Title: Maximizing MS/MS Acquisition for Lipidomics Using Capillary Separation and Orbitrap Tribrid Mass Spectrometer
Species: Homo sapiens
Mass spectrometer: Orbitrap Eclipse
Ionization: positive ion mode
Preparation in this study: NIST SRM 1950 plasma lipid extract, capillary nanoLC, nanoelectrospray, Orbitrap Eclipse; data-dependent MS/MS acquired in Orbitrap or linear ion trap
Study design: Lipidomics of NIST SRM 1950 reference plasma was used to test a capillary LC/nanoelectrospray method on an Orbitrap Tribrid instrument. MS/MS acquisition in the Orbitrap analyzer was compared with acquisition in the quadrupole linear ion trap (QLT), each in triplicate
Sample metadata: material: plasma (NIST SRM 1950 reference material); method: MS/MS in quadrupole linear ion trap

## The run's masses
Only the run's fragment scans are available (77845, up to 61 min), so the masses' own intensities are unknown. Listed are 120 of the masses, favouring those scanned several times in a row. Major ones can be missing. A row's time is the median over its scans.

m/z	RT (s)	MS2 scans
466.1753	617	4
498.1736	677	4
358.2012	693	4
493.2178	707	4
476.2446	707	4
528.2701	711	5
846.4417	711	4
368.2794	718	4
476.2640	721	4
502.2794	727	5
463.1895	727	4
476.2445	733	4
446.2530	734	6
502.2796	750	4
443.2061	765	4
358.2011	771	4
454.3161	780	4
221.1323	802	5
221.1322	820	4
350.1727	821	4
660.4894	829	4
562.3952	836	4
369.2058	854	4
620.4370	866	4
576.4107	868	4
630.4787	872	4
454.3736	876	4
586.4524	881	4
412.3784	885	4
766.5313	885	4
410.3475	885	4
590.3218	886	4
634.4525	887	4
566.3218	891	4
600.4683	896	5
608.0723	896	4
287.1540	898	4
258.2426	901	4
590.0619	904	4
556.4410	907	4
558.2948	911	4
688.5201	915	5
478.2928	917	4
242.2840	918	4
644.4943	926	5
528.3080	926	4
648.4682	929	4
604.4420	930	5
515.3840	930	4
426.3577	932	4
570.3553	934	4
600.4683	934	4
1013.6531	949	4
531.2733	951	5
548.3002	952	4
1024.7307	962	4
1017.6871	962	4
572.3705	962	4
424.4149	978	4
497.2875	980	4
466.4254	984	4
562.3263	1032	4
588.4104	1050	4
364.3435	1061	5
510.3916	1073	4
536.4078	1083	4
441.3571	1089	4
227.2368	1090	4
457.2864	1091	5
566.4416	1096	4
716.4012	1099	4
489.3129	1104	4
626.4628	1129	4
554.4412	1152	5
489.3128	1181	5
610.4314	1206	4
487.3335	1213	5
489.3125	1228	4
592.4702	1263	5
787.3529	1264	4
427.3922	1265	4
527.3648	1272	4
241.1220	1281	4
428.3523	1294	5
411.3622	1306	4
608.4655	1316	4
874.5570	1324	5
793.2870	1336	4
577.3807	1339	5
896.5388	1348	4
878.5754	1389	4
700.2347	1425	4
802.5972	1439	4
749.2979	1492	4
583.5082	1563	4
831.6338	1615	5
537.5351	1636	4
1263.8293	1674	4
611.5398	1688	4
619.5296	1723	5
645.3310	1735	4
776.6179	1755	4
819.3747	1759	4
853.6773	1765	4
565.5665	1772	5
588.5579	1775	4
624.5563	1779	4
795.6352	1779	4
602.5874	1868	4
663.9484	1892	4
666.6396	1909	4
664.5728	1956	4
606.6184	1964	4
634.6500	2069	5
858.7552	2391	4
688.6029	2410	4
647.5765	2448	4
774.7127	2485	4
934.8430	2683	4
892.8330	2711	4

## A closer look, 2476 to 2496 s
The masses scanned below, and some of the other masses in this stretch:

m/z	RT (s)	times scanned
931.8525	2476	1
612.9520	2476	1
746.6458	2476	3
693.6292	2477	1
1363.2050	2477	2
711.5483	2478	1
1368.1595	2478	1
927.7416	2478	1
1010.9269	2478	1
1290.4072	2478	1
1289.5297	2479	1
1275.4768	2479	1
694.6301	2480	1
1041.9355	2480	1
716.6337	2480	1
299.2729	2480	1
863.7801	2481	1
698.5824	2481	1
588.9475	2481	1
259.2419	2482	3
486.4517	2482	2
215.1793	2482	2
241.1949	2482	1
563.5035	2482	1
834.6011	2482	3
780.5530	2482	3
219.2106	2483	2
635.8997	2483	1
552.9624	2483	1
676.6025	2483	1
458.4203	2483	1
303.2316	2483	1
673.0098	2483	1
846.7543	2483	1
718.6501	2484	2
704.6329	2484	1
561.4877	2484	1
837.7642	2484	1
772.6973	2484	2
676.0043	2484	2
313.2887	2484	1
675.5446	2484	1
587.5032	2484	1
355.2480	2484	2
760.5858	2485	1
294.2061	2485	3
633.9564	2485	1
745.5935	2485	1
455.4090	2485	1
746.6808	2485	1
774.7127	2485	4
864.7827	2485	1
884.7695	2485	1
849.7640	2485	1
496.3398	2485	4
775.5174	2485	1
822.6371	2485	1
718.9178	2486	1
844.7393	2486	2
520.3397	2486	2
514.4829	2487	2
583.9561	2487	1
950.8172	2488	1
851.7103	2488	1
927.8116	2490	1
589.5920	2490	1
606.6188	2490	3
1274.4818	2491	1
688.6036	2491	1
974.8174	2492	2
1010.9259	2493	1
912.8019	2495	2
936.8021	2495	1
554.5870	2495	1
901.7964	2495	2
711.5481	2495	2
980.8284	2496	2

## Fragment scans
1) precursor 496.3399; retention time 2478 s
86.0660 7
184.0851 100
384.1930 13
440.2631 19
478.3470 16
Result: Best ion formula, uncertain: C24H51NO7P+.

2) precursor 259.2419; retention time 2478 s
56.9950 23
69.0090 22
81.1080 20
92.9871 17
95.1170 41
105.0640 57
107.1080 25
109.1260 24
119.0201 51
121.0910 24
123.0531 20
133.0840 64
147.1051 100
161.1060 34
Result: Composition C19H31+; not identified further. This scan alone may not settle the call. Some main peaks are unassigned, so the spectrum may be mixed.

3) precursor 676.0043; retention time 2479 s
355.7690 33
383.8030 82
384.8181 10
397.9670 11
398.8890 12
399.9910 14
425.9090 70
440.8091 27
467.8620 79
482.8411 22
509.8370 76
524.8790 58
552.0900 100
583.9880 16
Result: Reads as inorganic or metal-containing ion.

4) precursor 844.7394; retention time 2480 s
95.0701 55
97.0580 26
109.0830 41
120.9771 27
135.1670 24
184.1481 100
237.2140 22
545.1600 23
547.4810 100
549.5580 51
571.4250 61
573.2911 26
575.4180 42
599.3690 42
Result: Composition C53H98NO6+; not identified further. Some main peaks are unassigned, so the spectrum may be mixed.

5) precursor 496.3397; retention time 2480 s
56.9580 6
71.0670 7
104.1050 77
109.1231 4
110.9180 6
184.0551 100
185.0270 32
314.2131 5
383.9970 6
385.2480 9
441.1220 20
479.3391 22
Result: Best ion formula, uncertain: C24H51NO7P+. Some main peaks are unassigned, so the spectrum may be mixed.

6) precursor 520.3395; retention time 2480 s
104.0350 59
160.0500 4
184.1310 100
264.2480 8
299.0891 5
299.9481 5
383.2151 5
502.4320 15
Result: Best ion formula, uncertain: C26H51NO7P+. This scan alone may not settle the call. Some main peaks are unassigned, so the spectrum may be mixed.

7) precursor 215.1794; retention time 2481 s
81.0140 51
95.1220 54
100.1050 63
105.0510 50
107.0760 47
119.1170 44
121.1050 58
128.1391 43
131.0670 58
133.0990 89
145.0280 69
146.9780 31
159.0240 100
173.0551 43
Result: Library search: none. No formula scored well.

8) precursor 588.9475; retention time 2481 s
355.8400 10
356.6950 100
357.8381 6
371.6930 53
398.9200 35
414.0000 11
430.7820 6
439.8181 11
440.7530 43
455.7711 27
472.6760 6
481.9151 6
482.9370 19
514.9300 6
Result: Reads as inorganic or metal-containing ion.

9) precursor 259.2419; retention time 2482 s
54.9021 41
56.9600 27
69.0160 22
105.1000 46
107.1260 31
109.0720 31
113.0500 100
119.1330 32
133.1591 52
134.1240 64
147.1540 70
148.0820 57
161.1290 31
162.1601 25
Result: Composition C19H31+; not identified further. This scan alone may not settle the call. Some main peaks are unassigned, so the spectrum may be mixed.

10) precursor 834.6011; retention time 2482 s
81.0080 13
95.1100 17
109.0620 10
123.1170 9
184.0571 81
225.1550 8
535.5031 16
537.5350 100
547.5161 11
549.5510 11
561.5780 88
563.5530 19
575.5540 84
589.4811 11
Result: Best ion formula, uncertain: C48H85NO8P+. This scan alone may not settle the call.

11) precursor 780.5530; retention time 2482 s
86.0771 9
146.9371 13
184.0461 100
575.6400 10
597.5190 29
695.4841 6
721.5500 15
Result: Best ion formula, uncertain: C42H80NNaO8P+. This scan alone may not settle the call.

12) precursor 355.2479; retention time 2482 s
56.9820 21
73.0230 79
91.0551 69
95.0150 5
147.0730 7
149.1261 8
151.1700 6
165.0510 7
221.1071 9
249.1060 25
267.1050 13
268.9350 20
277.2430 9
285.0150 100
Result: Reads as siloxane background ion. This scan alone may not settle the call.

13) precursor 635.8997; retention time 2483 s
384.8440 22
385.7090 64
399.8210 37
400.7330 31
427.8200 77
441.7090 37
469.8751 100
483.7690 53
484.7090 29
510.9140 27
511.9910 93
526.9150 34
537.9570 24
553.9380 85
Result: Reads as inorganic or metal-containing ion.

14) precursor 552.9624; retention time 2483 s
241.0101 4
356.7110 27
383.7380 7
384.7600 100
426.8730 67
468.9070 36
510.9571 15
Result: Reads as inorganic or metal-containing ion.

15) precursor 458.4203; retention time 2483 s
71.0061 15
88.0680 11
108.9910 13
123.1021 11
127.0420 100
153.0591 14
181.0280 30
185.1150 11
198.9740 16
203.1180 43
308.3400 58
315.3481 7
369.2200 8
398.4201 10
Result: Best ion formula, uncertain: C27H56NO4+. Some main peaks are unassigned, so the spectrum may be mixed.

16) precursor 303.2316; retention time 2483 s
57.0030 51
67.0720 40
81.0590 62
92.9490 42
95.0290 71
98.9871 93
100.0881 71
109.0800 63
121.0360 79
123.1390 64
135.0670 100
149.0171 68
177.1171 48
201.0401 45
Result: Best ion formula, uncertain: C20H31O2+. Some main peaks are unassigned, so the spectrum may be mixed.

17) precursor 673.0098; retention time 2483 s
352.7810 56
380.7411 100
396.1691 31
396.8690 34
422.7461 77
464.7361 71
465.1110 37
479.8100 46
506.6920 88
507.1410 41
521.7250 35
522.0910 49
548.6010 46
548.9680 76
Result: Reads as inorganic or metal-containing ion.

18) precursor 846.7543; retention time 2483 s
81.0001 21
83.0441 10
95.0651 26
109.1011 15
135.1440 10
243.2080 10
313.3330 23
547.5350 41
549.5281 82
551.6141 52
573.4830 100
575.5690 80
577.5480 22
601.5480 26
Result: Composition C53H100NO6+; not identified further.

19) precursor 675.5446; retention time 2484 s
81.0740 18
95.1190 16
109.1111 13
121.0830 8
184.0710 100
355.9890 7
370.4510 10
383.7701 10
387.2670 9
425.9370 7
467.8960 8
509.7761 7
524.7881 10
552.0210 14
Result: Composition C37H76N2O6P+; not identified further. Some main peaks are unassigned, so the spectrum may be mixed.

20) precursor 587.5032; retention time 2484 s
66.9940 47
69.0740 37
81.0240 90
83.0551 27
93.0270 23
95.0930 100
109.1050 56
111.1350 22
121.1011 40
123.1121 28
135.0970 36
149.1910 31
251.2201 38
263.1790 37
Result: Best ion formula, uncertain: C38H67O4+.

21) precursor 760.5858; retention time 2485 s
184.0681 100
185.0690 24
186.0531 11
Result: Composition C42H83NO8P+; not identified further. This scan alone may not settle the call. Some main peaks are unassigned, so the spectrum may be mixed.

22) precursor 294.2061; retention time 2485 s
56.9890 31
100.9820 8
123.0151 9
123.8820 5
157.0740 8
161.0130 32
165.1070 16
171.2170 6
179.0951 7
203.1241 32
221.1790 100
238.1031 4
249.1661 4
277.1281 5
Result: Best ion formula, uncertain: C17H28NO3+. This scan alone may not settle the call.

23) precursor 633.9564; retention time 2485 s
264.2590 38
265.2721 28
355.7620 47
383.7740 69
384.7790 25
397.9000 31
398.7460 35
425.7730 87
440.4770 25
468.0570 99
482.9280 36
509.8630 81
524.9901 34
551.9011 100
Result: Reads as inorganic or metal-containing ion.

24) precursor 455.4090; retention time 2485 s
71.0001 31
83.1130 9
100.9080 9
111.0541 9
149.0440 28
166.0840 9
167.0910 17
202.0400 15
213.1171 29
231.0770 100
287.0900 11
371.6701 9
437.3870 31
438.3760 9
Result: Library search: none. No formula scored well.

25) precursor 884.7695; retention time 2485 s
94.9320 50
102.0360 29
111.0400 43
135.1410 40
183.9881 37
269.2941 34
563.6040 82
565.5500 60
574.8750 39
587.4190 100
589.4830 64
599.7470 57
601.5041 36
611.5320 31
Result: Composition C56H102NO6+; not identified further.

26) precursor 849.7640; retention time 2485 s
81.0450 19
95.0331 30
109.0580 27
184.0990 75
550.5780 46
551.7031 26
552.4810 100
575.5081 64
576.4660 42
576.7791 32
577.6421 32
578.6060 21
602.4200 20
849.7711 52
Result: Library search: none. No formula scored well.

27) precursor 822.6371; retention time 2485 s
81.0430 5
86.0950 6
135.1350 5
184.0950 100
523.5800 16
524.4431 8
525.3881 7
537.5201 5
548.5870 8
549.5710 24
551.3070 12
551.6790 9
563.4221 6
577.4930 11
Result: Best ion formula, uncertain: C48H89NO7P+.

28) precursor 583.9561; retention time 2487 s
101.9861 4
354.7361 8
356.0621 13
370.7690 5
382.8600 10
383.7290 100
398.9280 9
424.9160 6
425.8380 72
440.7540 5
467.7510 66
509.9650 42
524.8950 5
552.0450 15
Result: Reads as inorganic or metal-containing ion.

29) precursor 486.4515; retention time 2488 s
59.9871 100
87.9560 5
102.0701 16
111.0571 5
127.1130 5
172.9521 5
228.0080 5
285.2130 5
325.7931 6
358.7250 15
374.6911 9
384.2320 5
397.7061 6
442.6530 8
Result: Best ion formula, uncertain: C29H60NO4+. Some main peaks are unassigned, so the spectrum may be mixed.

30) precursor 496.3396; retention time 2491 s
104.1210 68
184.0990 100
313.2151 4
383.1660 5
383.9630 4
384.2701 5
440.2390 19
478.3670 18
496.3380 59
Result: Best ion formula, uncertain: C24H51NO7P+. This scan alone may not settle the call. Some main peaks are unassigned, so the spectrum may be mixed.

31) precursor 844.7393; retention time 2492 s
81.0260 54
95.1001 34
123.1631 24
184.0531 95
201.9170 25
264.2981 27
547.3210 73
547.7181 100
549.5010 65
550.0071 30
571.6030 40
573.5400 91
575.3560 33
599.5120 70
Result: Best ion formula, uncertain: C53H98NO6+.

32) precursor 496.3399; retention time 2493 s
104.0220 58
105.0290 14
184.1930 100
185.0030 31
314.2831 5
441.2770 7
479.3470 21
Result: Composition C24H51NO7P+; not identified further. This scan alone may not settle the call. Some main peaks are unassigned, so the spectrum may be mixed.

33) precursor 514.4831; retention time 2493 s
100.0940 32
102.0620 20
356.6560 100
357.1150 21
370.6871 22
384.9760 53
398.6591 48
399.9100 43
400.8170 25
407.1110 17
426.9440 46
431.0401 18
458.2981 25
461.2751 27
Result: Best ion formula, uncertain: C31H64NO4+. Some main peaks are unassigned, so the spectrum may be mixed.

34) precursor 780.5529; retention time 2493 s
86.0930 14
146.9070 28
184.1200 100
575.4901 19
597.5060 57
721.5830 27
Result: Best ion formula, uncertain: C42H80NNaO8P+. This scan alone may not settle the call. Some main peaks are unassigned, so the spectrum may be mixed.

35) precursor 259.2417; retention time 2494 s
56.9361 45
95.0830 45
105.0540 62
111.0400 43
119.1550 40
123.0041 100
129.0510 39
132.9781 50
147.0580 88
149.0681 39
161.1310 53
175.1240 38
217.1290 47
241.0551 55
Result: Composition C19H31+; not identified further. This scan alone may not settle the call. Some main peaks are unassigned, so the spectrum may be mixed.

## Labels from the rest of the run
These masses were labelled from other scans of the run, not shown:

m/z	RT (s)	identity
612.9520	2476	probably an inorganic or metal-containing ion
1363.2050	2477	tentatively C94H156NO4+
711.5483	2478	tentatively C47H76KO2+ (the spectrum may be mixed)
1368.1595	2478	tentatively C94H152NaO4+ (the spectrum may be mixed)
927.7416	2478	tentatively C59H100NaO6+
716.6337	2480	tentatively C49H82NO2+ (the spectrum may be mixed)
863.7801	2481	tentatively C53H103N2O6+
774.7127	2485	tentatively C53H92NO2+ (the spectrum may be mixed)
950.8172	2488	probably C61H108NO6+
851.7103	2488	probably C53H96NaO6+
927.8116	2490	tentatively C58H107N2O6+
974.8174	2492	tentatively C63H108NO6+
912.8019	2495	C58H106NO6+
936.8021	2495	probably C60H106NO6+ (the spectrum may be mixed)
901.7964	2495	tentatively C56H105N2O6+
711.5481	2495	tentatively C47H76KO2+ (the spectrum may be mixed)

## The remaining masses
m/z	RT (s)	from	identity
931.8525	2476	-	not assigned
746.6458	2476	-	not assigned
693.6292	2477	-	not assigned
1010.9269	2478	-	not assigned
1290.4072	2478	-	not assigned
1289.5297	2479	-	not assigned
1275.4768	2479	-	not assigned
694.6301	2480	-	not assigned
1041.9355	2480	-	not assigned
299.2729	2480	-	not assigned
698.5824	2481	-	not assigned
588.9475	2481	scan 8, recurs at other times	probably an inorganic or metal-containing ion (perhaps background, or a peak's tail)
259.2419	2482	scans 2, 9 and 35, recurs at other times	probably C19H31+ (the spectrum may be mixed) (perhaps background, or a peak's tail)
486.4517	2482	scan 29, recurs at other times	tentatively C29H60NO4+ (the spectrum may be mixed) (perhaps background, or a peak's tail)
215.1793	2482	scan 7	not assigned
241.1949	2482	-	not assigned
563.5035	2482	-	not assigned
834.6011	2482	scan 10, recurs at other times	tentatively C48H85NO8P+ (perhaps background, or a peak's tail)
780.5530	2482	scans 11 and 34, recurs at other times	tentatively C42H80NNaO8P+ (perhaps background, or a peak's tail)
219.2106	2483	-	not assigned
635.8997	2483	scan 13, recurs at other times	probably an inorganic or metal-containing ion (perhaps background, or a peak's tail)
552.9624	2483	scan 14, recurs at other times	probably an inorganic or metal-containing ion (perhaps background, or a peak's tail)
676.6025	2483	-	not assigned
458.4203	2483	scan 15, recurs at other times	tentatively C27H56NO4+ (the spectrum may be mixed) (perhaps background, or a peak's tail)
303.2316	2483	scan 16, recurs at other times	tentatively C20H31O2+ (the spectrum may be mixed) (perhaps background, or a peak's tail)
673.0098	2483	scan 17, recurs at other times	probably an inorganic or metal-containing ion (perhaps background, or a peak's tail)
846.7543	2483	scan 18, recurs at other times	probably C53H100NO6+ (perhaps background, or a peak's tail)
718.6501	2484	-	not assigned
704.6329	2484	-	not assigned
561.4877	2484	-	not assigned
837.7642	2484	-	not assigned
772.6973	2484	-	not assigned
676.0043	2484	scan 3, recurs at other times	probably an inorganic or metal-containing ion (perhaps background, or a peak's tail)
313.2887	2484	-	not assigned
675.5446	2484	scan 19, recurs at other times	probably C37H76N2O6P+ (the spectrum may be mixed) (perhaps background, or a peak's tail)
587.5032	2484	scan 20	tentatively C38H67O4+
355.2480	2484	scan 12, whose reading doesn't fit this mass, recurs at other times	not assigned (perhaps background, or a peak's tail)
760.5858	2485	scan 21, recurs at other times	probably C42H83NO8P+ (the spectrum may be mixed) (perhaps background, or a peak's tail)
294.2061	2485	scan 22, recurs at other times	tentatively C17H28NO3+ (perhaps background, or a peak's tail)
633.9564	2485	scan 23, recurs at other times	probably an inorganic or metal-containing ion (perhaps background, or a peak's tail)
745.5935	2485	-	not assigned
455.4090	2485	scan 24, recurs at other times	not assigned (perhaps background, or a peak's tail)
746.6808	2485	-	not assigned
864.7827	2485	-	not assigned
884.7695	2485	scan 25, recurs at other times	probably C56H102NO6+ (perhaps background, or a peak's tail)
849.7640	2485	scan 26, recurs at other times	not assigned (perhaps background, or a peak's tail)
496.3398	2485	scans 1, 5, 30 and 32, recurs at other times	tentatively C24H51NO7P+ (perhaps background, or a peak's tail)
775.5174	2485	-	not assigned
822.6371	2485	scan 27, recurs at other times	tentatively C48H89NO7P+ (perhaps background, or a peak's tail)
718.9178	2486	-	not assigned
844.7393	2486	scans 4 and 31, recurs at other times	probably C53H98NO6+ (the spectrum may be mixed) (perhaps background, or a peak's tail)
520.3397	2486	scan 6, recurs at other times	tentatively C26H51NO7P+ (the spectrum may be mixed) (perhaps background, or a peak's tail)
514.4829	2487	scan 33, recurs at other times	tentatively C31H64NO4+ (the spectrum may be mixed) (perhaps background, or a peak's tail)
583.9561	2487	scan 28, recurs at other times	probably an inorganic or metal-containing ion (perhaps background, or a peak's tail)
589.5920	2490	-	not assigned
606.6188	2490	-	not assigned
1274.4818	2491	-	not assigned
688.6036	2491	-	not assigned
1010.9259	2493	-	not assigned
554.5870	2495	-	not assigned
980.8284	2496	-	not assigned